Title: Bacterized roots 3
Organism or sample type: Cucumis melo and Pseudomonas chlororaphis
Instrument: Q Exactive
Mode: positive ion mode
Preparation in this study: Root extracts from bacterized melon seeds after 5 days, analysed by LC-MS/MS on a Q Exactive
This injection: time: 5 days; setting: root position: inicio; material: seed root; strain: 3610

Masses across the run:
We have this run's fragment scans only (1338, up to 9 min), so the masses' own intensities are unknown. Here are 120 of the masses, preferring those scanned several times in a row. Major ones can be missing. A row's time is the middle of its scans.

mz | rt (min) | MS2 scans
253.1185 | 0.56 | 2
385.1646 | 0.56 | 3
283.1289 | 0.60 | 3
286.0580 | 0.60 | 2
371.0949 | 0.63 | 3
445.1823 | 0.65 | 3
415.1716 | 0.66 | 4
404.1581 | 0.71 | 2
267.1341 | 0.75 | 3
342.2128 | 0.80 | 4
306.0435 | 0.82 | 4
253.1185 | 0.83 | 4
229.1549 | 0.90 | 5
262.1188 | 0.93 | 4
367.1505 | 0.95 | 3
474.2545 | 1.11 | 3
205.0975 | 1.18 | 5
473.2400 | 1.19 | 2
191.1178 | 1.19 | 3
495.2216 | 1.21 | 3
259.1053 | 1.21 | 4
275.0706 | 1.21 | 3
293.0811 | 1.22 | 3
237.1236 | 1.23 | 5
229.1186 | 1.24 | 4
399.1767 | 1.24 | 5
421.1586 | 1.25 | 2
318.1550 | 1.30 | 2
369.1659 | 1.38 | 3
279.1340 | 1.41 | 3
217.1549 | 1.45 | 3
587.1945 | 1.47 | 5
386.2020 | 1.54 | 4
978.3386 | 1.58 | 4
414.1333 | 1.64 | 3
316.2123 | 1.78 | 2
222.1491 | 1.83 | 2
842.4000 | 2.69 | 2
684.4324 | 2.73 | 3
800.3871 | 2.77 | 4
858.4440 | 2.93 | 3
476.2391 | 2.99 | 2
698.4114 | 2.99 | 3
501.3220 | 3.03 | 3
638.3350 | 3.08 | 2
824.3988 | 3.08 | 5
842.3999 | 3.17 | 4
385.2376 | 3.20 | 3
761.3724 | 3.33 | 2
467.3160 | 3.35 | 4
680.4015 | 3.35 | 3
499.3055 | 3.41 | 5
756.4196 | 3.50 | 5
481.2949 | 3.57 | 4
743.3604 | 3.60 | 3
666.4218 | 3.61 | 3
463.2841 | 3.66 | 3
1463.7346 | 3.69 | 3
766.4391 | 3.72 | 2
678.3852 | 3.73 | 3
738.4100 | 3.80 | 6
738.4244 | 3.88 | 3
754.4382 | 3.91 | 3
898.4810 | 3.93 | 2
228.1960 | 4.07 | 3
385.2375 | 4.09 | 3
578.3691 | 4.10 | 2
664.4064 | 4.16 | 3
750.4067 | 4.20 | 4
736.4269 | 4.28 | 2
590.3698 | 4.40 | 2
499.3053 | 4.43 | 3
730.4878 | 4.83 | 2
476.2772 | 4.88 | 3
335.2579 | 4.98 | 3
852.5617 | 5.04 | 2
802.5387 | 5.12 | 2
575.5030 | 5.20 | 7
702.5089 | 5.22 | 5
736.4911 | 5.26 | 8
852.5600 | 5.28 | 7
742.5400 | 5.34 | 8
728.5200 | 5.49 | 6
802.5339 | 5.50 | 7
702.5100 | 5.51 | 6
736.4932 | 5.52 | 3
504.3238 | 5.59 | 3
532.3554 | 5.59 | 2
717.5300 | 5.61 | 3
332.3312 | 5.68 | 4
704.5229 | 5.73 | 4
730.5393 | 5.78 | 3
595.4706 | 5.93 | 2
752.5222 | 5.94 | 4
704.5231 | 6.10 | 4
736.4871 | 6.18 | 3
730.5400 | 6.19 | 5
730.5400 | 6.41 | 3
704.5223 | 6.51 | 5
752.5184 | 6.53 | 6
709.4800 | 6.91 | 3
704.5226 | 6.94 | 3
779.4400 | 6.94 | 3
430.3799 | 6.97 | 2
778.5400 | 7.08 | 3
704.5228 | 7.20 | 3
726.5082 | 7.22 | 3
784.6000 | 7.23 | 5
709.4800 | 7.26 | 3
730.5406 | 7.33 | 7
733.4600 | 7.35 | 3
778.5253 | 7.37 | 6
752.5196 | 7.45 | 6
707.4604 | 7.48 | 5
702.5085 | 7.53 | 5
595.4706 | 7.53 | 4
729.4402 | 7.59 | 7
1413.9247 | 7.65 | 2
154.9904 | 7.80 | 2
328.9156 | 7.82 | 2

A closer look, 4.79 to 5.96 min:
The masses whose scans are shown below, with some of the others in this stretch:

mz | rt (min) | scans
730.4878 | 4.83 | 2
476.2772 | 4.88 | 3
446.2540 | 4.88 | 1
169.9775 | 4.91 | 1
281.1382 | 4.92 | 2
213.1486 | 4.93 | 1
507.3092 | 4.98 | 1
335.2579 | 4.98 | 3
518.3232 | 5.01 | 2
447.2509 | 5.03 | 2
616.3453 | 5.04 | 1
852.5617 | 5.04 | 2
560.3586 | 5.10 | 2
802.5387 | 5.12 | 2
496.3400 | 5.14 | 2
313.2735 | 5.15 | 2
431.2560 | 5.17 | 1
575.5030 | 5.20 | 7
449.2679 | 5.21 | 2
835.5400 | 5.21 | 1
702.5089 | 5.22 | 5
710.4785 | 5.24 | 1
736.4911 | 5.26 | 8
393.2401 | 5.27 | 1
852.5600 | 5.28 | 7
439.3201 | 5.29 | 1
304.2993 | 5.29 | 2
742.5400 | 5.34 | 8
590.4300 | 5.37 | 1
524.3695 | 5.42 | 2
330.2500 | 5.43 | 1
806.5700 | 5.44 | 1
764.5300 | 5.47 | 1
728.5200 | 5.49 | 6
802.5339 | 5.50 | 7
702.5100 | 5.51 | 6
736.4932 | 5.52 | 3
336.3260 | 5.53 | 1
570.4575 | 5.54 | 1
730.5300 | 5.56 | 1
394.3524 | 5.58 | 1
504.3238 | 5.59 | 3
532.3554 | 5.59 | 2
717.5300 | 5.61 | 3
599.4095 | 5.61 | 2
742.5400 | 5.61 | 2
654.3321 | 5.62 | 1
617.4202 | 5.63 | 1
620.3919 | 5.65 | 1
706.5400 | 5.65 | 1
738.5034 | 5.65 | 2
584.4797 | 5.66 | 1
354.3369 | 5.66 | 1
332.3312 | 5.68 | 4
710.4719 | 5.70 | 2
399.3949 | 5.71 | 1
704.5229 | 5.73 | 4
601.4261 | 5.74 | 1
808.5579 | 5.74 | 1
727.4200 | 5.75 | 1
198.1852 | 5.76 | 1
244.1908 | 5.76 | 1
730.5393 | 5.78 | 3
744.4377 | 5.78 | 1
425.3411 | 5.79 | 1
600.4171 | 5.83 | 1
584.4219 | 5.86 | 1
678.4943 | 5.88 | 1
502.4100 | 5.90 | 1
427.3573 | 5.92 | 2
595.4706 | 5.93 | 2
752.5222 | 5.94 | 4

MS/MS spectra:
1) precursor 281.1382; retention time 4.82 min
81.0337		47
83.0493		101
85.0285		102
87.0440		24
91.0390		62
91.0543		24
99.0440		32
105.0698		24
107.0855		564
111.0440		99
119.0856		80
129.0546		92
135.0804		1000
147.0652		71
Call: The ion is C15H21O5+. (p = 0.99).
Candidates for C15H22O6 [M+H-H2O]+, with the chance of each: Cc1ccc(C2OC(CO)C(O)C(C(O)CO)O2)cc1C: 9% | Cc1ccc(C2OCC(O)C(C(O)C(O)CO)O2)c(C)c1: 5% | not listed: 86%
Peak formulas, by exact mass: 81.0337 = C5H5O+ | 83.0493 = C5H7O+ | 85.0285 = C4H5O2+ | 91.0390 = C3H7O3+ | 107.0855 = C8H11+ | 111.0440 = C6H7O2+ | 119.0856 = C9H11+ | 129.0546 = C6H9O3+ | 135.0804 = C9H11O+ | 147.0652 = C6H11O4+

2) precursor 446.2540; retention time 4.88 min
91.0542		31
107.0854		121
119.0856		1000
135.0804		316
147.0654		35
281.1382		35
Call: The ion is C25H36NO6+. (p = 1.00).
Peak formulas, by exact mass: 107.0854 = C8H11+ | 119.0856 = C9H11+ | 135.0804 = C9H11O+

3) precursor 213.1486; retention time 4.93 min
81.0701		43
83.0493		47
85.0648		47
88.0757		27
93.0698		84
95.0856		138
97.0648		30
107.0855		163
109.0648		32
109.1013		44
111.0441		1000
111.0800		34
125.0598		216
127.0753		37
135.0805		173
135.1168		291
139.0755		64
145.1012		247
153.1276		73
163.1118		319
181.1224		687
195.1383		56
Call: Ion C12H21O3+, likely [M+H]+ of C12H20O3; structure open. (p = 0.95).
Peak formulas, by exact mass: 81.0701 = C6H9+ | 83.0493 = C5H7O+ | 85.0648 = C5H9O+ | 93.0698 = C7H9+ | 95.0856 = C7H11+ | 107.0855 = C8H11+ | 109.1013 = C8H13+ | 111.0441 = C6H7O2+ | 125.0598 = C7H9O2+ (C5H12O lost) | 135.0805 = C9H11O+ | 135.1168 = C10H15+ (C2H6O3 lost) | 139.0755 = C8H11O2+ (C4H10O lost) | 145.1012 = C11H13+ | 153.1276 = C10H17O+ (C2H4O2 lost) | 163.1118 = C11H15O+ | 181.1224 = C11H17O2+ (CH4O lost) | 195.1383 = C12H19O2+ (H2O lost)

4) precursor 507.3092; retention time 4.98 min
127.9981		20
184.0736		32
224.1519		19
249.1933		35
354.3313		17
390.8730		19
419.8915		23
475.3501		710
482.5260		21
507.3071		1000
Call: The ion is C30H44NaO5+. This ion alone may not settle the call.

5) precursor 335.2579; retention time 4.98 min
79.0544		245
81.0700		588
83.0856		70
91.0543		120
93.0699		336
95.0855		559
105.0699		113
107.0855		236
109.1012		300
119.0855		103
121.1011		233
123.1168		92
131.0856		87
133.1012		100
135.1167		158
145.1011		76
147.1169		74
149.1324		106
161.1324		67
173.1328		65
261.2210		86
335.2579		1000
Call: The ion is C21H35O3+. (p = 1.00).
Peak formulas, by exact mass: 79.0544 = C6H7+ | 81.0700 = C6H9+ | 83.0856 = C6H11+ | 91.0543 = C7H7+ | 93.0699 = C7H9+ | 95.0855 = C7H11+ | 105.0699 = C8H9+ | 107.0855 = C8H11+ | 109.1012 = C8H13+ | 119.0855 = C9H11+ | 121.1011 = C9H13+ | 123.1168 = C9H15+ | 131.0856 = C10H11+ | 133.1012 = C10H13+ | 135.1167 = C10H15+ | 145.1011 = C11H13+ | 147.1169 = C11H15+ | 149.1324 = C11H17+ | 161.1324 = C12H17+ | 173.1328 = C13H17+ | 261.2210 = C18H29O+ (C3H6O2 lost) | 335.2579 = precursor

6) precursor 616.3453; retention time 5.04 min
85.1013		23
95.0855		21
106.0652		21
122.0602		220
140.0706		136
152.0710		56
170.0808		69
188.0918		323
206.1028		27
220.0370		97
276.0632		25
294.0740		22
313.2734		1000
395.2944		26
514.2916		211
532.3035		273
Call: Ion C27H55NO12P+, likely [M+H]+ of C27H54NO12P; structure open. (p = 0.88). Likely class: Glycerophospholipids.
Candidates for C27H54NO12P [M+H]+, with the chance of each: CCCCCCCCCCCCCCCC(=O)OCC(O)COP(=O)(O)OCCNCC1(O)OCC(O)C(O)C1O: 41% | CCCCCCCCCCCCCCCC(=O)OC(CO)COP(=O)(O)OCCNCC1(O)OCC(O)C(O)C1O: 13% | not listed: 46%
Peak formulas, by exact mass: 122.0602 = C7H8NO+ | 140.0706 = C7H10NO2+ | 152.0710 = C8H10NO2+ | 170.0808 = C8H12NO3+ | 188.0918 = C8H14NO4+ | 220.0370 = C7H11NO5P+ | 313.2734 = C19H37O3+ | 514.2916 = C26H45NO7P+ | 532.3035 = C26H47NO8P+

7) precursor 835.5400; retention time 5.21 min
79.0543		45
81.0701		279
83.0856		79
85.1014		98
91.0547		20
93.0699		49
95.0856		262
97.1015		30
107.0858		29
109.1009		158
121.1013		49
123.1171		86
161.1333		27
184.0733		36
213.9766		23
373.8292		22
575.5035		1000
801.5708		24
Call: Small ions: 123.1171 C9H15+, 109.1009 C8H13+, 95.0856 C7H11+, 85.1014 C6H13+, 83.0856 C6H11+, 81.0701 C6H9+.

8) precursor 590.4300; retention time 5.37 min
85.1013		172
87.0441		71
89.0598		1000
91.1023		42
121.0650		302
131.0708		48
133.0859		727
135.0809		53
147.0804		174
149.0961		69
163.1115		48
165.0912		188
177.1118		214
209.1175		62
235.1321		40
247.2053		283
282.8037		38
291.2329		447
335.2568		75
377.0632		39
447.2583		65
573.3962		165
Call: Tentatively CCCCCCCCCc1ccc(OCCOCCOCCOCCOCCOCCOCCOCCO)cc1 or a related isomer (C31H56O9, [M+NH4]+). (p = 0.52).
Candidates for C31H56O9 [M+NH4]+, with the chance of each: CCCCCCCCCc1ccc(OCCOCCOCCOCCOCCOCCOCCOCCO)cc1: 30% | CCCCCCC(C)(C)c1ccc(OCCOCCOCCOCCOCCOCCOCCOCCO)cc1: 20% | not listed: 50%
Peak formulas, by exact mass: 85.1013 = C6H13+ | 87.0441 = C4H7O2+ | 121.0650 = C8H9O+ | 131.0708 = C6H11O3+ | 135.0809 = C9H11O+ | 147.0804 = C10H11O+ | 149.0961 = C10H13O+ | 163.1115 = C11H15O+ | 165.0912 = C10H13O2+ | 209.1175 = C12H17O3+ | 235.1321 = C14H19O3+ | 247.2053 = C17H27O+ | 291.2329 = C19H31O2+ | 447.2583 = C22H39O9+

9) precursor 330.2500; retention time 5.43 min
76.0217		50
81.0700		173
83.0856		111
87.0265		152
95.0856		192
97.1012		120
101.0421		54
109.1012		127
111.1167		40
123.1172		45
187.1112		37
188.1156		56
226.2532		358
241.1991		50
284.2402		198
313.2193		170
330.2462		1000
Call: Small ions: 123.1172 C9H15+, 111.1167 C8H15+, 109.1012 C8H13+, 97.1012 C7H13+, 95.0856 C7H11+, 83.0856 C6H11+, 81.0700 C6H9+.

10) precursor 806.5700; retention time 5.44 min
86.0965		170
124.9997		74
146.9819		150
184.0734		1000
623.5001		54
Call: [M+H]+ of PC 38:6, C46H80NO8P. (p = 0.96).
Peak formulas, by exact mass: 86.0965 = C5H12N+ | 124.9997 = C2H6O4P+ | 184.0734 = C5H15NO4P+ | 623.5001 = C34H72O7P+

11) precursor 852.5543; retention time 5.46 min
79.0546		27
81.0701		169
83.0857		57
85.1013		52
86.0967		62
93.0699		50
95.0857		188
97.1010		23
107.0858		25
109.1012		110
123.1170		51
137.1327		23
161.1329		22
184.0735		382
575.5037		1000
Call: Small ions: 123.1170 C9H15+, 109.1012 C8H13+, 95.0857 C7H11+, 93.0699 C7H9+, 86.0967 C5H12N+, 85.1013 C6H13+, 83.0857 C6H11+, 81.0701 C6H9+.

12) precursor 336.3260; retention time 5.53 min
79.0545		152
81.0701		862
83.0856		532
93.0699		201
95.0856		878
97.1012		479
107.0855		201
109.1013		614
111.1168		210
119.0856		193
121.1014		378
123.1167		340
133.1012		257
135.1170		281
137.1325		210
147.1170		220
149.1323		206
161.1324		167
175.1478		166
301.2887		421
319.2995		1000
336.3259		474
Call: The ion is C22H42NO+. (p = 0.99).
Peak formulas, by exact mass: 79.0545 = C6H7+ | 81.0701 = C6H9+ | 83.0856 = C6H11+ | 93.0699 = C7H9+ | 95.0856 = C7H11+ | 97.1012 = C7H13+ | 107.0855 = C8H11+ | 109.1013 = C8H13+ | 111.1168 = C8H15+ | 119.0856 = C9H11+ | 121.1014 = C9H13+ | 123.1167 = C9H15+ | 133.1012 = C10H13+ | 135.1170 = C10H15+ | 137.1325 = C10H17+ | 147.1170 = C11H15+ | 149.1323 = C11H17+ | 161.1324 = C12H17+ | 175.1478 = C13H19+ | 301.2887 = C22H37+ (H2O + NH3 lost) | 319.2995 = C22H39O+ (NH3 lost) | 336.3259 = precursor

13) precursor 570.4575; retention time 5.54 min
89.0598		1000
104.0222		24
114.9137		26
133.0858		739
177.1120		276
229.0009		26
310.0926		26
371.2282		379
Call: Ion C29H64NO9+, likely [M+NH4]+ of C29H60O9; structure open. (p = 0.95). Likely class: Organooxygen compounds.
Candidates for C29H60O9 [M+NH4]+, with the chance of each: CCCCCCCCCCCC(C)OCCOCCOCCOCCOCCOCCOCCOCCO: 26% | CCCCCCCCCCCCCOCCOCCOCCOCCOCCOCCOCCOCCO: 14% | CCCCCCCCCCC(CC)OCCOCCOCCOCCOCCOCCOCCOCCO (in silico): 4% | CCCCCCC(CCCCCC)OCCOCCOCCOCCOCCOCCOCCOCCO (in silico): 3% | not listed: 53%
Peak formulas, by exact mass: 89.0598 = C4H9O2+ | 133.0858 = C6H13O3+ | 177.1120 = C8H17O4+ | 371.2282 = C16H35O9+

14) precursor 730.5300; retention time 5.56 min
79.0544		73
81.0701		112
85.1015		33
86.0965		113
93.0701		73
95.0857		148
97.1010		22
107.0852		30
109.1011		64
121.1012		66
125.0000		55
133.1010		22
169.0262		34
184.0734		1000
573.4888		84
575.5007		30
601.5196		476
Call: Small ions: 121.1012 C9H13+, 109.1011 C8H13+, 95.0857 C7H11+, 93.0701 C7H9+, 86.0965 C5H12N+, 81.0701 C6H9+, 79.0544 C6H7+.

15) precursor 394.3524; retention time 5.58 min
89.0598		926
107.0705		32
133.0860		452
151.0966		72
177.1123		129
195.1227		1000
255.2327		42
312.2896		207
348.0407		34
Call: The ion is C21H48NO5+. (p = 1.00).
Peak formulas, by exact mass: 151.0966 = C6H15O4+ | 195.1227 = C8H19O5+ | 312.2896 = C19H38NO2+

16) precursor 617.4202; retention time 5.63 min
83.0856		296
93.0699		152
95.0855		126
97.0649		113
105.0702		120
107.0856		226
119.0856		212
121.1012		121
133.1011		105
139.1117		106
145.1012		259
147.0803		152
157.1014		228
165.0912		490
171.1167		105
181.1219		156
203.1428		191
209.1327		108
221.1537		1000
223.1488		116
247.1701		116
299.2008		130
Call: Ion C40H57O5+, likely [M+H]+ of C40H56O5; structure open. (p = 0.88).
Peak formulas, by exact mass: 83.0856 = C6H11+ | 93.0699 = C7H9+ | 95.0855 = C7H11+ | 97.0649 = C6H9O+ | 105.0702 = C8H9+ | 107.0856 = C8H11+ | 119.0856 = C9H11+ | 121.1012 = C9H13+ | 133.1011 = C10H13+ | 139.1117 = C9H15O+ | 145.1012 = C11H13+ | 147.0803 = C10H11O+ | 157.1014 = C12H13+ | 165.0912 = C10H13O2+ | 171.1167 = C13H15+ | 181.1219 = C11H17O2+ | 203.1428 = C14H19O+ | 209.1327 = C16H17+ | 221.1537 = C14H21O2+ | 223.1488 = C17H19+ | 247.1701 = C16H23O2+ | 299.2008 = C20H27O2+

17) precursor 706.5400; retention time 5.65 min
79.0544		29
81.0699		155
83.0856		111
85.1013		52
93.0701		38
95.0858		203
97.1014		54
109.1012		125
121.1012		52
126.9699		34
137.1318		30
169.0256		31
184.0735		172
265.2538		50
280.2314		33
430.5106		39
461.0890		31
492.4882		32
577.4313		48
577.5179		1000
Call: Ion C38H77NO8P+, likely [M+NH4]+ of C38H73O8P; structure open. (p = 0.75).
Peak formulas, by exact mass: 81.0699 = C6H9+ | 83.0856 = C6H11+ | 85.1013 = C6H13+ | 95.0858 = C7H11+ | 97.1014 = C7H13+ | 109.1012 = C8H13+ | 121.1012 = C9H13+ | 184.0735 = C5H15NO4P+ | 265.2538 = C18H33O+ | 577.5179 = C37H69O4+

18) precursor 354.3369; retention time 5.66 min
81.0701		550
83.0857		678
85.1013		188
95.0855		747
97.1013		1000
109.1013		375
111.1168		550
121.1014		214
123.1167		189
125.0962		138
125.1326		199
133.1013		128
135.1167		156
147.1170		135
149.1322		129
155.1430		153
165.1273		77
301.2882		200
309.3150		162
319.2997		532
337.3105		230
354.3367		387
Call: Level 3: related to the [M+H]+ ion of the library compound, NCCCCCCCCCCCCCCCC(=O)C1CCCCC1, with +O (+15.9949 Da). That gives C22H43NO2 ([M+H]+). The formula is firmer than the structure.
Peak formulas, by exact mass: 81.0701 = C6H9+ | 83.0857 = C6H11+ | 85.1013 = C6H13+ | 95.0855 = C7H11+ | 97.1013 = C7H13+ | 109.1013 = C8H13+ | 111.1168 = C8H15+ | 121.1014 = C9H13+ | 123.1167 = C9H15+ | 125.0962 = C8H13O+ | 125.1326 = C9H17+ | 135.1167 = C10H15+ | 149.1322 = C11H17+ | 165.1273 = C11H17O+ | 319.2997 = C22H39O+ (H2O + NH3 lost) | 337.3105 = C22H41O2+ (NH3 lost) | 354.3367 = precursor

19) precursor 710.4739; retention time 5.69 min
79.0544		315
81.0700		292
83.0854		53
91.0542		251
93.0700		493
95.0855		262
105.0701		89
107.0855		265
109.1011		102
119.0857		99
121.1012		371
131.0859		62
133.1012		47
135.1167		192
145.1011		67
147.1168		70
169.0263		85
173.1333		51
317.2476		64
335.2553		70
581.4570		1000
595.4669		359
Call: The ion is C37H70NNaO8P+. This ion alone may not settle the call. (p = 0.92).
Peak formulas, by exact mass: 79.0544 = C6H7+ | 81.0700 = C6H9+ | 83.0854 = C6H11+ | 91.0542 = C7H7+ | 93.0700 = C7H9+ | 95.0855 = C7H11+ | 105.0701 = C8H9+ | 107.0855 = C8H11+ | 109.1011 = C8H13+ | 119.0857 = C9H11+ | 121.1012 = C9H13+ | 131.0859 = C10H11+ | 133.1012 = C10H13+ | 135.1167 = C10H15+ | 145.1011 = C11H13+ | 147.1168 = C11H15+ | 173.1333 = C13H17+ | 317.2476 = C21H33O2+ | 335.2553 = C19H36NaO3+

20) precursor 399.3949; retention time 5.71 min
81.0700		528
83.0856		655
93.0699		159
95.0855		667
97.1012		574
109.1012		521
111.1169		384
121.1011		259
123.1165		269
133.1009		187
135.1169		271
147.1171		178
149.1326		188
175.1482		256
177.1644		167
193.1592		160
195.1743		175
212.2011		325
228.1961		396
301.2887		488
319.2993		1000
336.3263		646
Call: Small ions: 149.1326 C11H17+, 147.1171 C11H15+, 135.1169 C10H15+, 133.1009 C10H13+, 123.1165 C9H15+, 121.1011 C9H13+, 111.1169 C8H15+, 109.1012 C8H13+, 97.1012 C7H13+, 95.0855 C7H11+, 93.0699 C7H9+, 83.0856 C6H11+, 81.0700 C6H9+. Formula candidates: C24H51N2O2+, score 0.50.

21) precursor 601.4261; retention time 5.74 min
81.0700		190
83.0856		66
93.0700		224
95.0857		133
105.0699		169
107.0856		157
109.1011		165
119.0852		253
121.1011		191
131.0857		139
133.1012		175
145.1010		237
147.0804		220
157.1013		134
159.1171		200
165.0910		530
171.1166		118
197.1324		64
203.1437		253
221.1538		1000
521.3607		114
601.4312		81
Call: The ion is C40H57O4+. (p = 1.00).
Peak formulas, by exact mass: 81.0700 = C6H9+ | 83.0856 = C6H11+ | 93.0700 = C7H9+ | 95.0857 = C7H11+ | 105.0699 = C8H9+ | 107.0856 = C8H11+ | 109.1011 = C8H13+ | 119.0852 = C9H11+ | 121.1011 = C9H13+ | 131.0857 = C10H11+ | 133.1012 = C10H13+ | 145.1010 = C11H13+ | 147.0804 = C10H11O+ | 157.1013 = C12H13+ | 159.1171 = C12H15+ | 165.0910 = C10H13O2+ | 171.1166 = C13H15+ | 197.1324 = C15H17+ | 203.1437 = C14H19O+ | 221.1538 = C14H21O2+ | 521.3607 = C34H49O4+ (C6H8 lost) | 601.4312 = precursor

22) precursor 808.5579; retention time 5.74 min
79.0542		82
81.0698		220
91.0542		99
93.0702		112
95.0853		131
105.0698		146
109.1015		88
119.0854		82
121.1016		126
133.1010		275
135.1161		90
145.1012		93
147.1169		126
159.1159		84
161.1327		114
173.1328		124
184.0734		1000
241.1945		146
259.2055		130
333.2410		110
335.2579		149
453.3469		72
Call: Small ions: 173.1328 C13H17+, 161.1327 C12H17+, 147.1169 C11H15+, 145.1012 C11H13+, 133.1010 C10H13+, 121.1016 C9H13+, 119.0854 C9H11+, 109.1015 C8H13+, 105.0698 C8H9+, 95.0853 C7H11+, 93.0702 C7H9+, 91.0542 C7H7+, 81.0698 C6H9+, 79.0542 C6H7+.

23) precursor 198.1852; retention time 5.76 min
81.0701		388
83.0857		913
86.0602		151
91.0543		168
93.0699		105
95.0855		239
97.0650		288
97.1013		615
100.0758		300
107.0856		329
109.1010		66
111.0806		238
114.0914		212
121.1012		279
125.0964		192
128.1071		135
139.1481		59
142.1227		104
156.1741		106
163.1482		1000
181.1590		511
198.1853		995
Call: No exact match. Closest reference: 3-hydroxylauric acid, CCCCCCCCCC(O)CC(=O)O ([M+H-H2O]+ 199.1693), shifted by -0.9840 (+HN -O). That gives C12H24NO+. Likely change: O replaced by NH (such as acid to amide).
Peak formulas, by exact mass: 81.0701 = C6H9+ | 83.0857 = C6H11+ | 86.0602 = C4H8NO+ | 93.0699 = C7H9+ | 95.0855 = C7H11+ | 97.0650 = C6H9O+ | 97.1013 = C7H13+ | 100.0758 = C5H10NO+ (C7H14 lost) | 107.0856 = C8H11+ | 109.1010 = C8H13+ (C4H11NO lost) | 111.0806 = C7H11O+ (C5H13N lost) | 114.0914 = C6H12NO+ (C6H12 lost) | 121.1012 = C9H13+ | 125.0964 = C8H13O+ (C4H11N lost) | 128.1071 = C7H14NO+ (C5H10 lost) | 139.1481 = C10H19+ (C2H5NO lost) | 142.1227 = C8H16NO+ (C4H8 lost) | 163.1482 = C12H19+ (H2O + NH3 lost) | 181.1590 = C12H21O+ (NH3 lost) | 198.1853 = precursor

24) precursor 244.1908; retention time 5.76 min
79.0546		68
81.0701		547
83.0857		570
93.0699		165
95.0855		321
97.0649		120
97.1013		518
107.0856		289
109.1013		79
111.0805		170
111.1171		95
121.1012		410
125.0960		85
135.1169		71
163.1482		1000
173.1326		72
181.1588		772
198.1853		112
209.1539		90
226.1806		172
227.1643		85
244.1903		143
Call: The ion is C13H26NO3+. (p = 1.00).
Peak formulas, by exact mass: 79.0546 = C6H7+ | 81.0701 = C6H9+ | 83.0857 = C6H11+ | 93.0699 = C7H9+ | 95.0855 = C7H11+ | 97.0649 = C6H9O+ | 97.1013 = C7H13+ | 107.0856 = C8H11+ | 109.1013 = C8H13+ | 111.0805 = C7H11O+ | 111.1171 = C8H15+ | 121.1012 = C9H13+ | 125.0960 = C8H13O+ | 135.1169 = C10H15+ | 163.1482 = C12H19+ | 173.1326 = C13H17+ | 181.1588 = C12H21O+ (CH5NO2 lost) | 198.1853 = C12H24NO+ (CH2O2 lost) | 209.1539 = C13H21O2+ (H2O + NH3 lost) | 226.1806 = C13H24NO2+ (H2O lost) | 227.1643 = C13H23O3+ (NH3 lost) | 244.1903 = precursor

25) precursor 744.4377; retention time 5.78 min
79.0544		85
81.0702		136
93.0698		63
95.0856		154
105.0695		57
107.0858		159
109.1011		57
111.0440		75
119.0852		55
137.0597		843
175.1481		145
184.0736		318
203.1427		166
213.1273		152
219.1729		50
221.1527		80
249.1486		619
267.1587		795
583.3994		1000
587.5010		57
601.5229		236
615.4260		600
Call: Small ions: 119.0852 C9H11+, 111.0440 C6H7O2+, 109.1011 C8H13+, 107.0858 C8H11+, 105.0695 C8H9+, 95.0856 C7H11+, 93.0698 C7H9+, 81.0702 C6H9+, 79.0544 C6H7+.

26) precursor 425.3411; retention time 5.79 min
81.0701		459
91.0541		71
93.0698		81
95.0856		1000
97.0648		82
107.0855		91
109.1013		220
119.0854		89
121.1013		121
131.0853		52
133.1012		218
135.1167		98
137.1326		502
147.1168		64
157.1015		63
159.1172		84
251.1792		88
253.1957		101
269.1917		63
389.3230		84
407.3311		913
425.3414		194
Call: The ion is C29H45O2+. (p = 0.97).
Peak formulas, by exact mass: 81.0701 = C6H9+ | 91.0541 = C7H7+ | 93.0698 = C7H9+ | 95.0856 = C7H11+ | 97.0648 = C6H9O+ | 107.0855 = C8H11+ | 109.1013 = C8H13+ | 119.0854 = C9H11+ | 121.1013 = C9H13+ | 131.0853 = C10H11+ | 133.1012 = C10H13+ | 135.1167 = C10H15+ | 137.1326 = C10H17+ | 147.1168 = C11H15+ | 157.1015 = C12H13+ | 159.1172 = C12H15+ | 251.1792 = C19H23+ | 253.1957 = C19H25+ | 407.3311 = C29H43O+ (H2O lost) | 425.3414 = precursor

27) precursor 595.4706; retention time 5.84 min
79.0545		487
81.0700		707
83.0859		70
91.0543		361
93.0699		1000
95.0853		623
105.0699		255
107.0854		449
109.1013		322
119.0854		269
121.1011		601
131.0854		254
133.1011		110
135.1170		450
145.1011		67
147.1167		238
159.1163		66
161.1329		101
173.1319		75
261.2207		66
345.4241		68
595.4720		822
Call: The ion is C39H63O4+. (p = 1.00).
Peak formulas, by exact mass: 79.0545 = C6H7+ | 81.0700 = C6H9+ | 83.0859 = C6H11+ | 91.0543 = C7H7+ | 93.0699 = C7H9+ | 95.0853 = C7H11+ | 105.0699 = C8H9+ | 107.0854 = C8H11+ | 109.1013 = C8H13+ | 119.0854 = C9H11+ | 121.1011 = C9H13+ | 131.0854 = C10H11+ | 133.1011 = C10H13+ | 135.1170 = C10H15+ | 145.1011 = C11H13+ | 147.1167 = C11H15+ | 159.1163 = C12H15+ | 161.1329 = C12H17+ | 173.1319 = C13H17+ | 261.2207 = C18H29O+ | 595.4720 = precursor

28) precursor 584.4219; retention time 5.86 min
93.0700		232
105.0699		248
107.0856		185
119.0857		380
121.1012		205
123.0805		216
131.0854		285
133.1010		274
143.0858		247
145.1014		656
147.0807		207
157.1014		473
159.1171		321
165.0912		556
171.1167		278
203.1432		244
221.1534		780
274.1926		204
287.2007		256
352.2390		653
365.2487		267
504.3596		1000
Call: Small ions: 171.1167 C13H15+, 159.1171 C12H15+, 157.1014 C12H13+, 145.1014 C11H13+, 143.0858 C11H11+, 133.1010 C10H13+, 131.0854 C10H11+, 123.0805 C8H11O+, 121.1012 C9H13+, 119.0857 C9H11+, 107.0856 C8H11+, 105.0699 C8H9+, 93.0700 C7H9+. Formula candidates: C38H54N3O2+, score 0.28.

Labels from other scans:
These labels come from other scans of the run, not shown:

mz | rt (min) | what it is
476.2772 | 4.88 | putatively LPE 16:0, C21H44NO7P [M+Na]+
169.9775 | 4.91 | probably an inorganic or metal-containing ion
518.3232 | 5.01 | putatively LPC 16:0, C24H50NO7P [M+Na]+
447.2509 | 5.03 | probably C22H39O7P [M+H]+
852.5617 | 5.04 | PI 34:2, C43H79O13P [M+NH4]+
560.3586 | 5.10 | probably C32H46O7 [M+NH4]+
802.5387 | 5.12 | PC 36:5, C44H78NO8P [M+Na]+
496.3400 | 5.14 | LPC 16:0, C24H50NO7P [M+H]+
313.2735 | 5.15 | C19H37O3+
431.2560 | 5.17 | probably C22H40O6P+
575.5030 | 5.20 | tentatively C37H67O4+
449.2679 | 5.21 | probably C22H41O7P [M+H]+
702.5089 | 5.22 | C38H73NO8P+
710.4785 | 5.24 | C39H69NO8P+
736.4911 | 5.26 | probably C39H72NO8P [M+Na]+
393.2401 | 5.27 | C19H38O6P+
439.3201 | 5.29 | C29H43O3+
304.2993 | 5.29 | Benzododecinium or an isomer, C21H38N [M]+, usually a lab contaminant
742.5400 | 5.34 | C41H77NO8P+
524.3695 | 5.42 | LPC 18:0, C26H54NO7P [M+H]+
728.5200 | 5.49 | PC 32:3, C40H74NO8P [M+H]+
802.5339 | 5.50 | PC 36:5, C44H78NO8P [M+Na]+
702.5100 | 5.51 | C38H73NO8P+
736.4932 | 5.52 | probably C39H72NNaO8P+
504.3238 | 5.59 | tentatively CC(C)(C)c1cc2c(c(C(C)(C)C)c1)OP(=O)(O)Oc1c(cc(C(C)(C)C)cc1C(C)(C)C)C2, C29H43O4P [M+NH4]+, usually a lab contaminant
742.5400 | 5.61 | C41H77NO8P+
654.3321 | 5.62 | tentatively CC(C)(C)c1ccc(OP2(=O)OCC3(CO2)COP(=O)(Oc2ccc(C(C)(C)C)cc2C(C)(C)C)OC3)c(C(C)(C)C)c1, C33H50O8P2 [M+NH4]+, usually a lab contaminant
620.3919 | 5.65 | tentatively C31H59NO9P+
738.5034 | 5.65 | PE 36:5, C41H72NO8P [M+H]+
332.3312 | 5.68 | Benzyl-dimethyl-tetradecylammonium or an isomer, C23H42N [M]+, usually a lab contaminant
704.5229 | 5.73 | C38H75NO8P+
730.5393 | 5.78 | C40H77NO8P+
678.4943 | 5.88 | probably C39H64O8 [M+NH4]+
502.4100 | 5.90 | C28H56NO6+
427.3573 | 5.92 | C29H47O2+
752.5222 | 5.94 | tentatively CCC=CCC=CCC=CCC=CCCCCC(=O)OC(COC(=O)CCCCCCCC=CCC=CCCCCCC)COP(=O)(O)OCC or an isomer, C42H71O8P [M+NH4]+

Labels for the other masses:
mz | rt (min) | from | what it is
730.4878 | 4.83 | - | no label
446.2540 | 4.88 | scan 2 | C25H36NO6+
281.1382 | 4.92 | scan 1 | C15H21O5+
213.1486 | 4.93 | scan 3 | probably C12H20O3 [M+H]+
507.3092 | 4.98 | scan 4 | probably C30H44NaO5+
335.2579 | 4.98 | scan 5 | C21H35O3+
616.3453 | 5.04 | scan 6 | probably C27H54NO12P [M+H]+
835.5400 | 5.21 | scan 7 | no label
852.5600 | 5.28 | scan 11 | no label
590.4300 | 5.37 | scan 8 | tentatively CCCCCCCCCc1ccc(OCCOCCOCCOCCOCCOCCOCCOCCO)cc1 or an isomer, C31H56O9 [M+NH4]+, usually a lab contaminant
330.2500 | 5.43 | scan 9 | no label
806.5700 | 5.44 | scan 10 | PC 38:6, C46H80NO8P [M+H]+
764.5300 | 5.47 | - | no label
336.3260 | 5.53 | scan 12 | C22H42NO+
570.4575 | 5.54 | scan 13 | probably C29H60O9 [M+NH4]+
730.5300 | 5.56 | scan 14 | no label
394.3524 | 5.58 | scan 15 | C21H48NO5+
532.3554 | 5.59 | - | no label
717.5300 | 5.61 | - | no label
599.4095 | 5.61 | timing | probably [M+H-H2O]+ of the molecule that gives 617.4202 (C40H56O5)
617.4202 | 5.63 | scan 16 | probably C40H56O5 [M+H]+
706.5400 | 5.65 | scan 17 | probably C38H73O8P [M+NH4]+
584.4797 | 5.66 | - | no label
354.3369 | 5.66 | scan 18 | probably C22H43NO2 [M+H]+
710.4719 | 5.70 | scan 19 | probably C37H70NNaO8P+
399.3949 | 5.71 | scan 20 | no label
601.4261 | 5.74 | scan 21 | C40H57O4+
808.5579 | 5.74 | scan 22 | no label
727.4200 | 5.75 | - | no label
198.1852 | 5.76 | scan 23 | C12H24NO+
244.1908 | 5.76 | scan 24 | C13H26NO3+
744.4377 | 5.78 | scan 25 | no label
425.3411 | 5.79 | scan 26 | C29H45O2+
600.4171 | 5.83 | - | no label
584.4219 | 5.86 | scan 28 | no label
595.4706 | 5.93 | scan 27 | C39H63O4+

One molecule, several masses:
- At 5.63 min, 2 masses probably come from one molecule, C40H56O5: 617.4202 [M+H]+ and 599.4095 [M+H-H2O]+.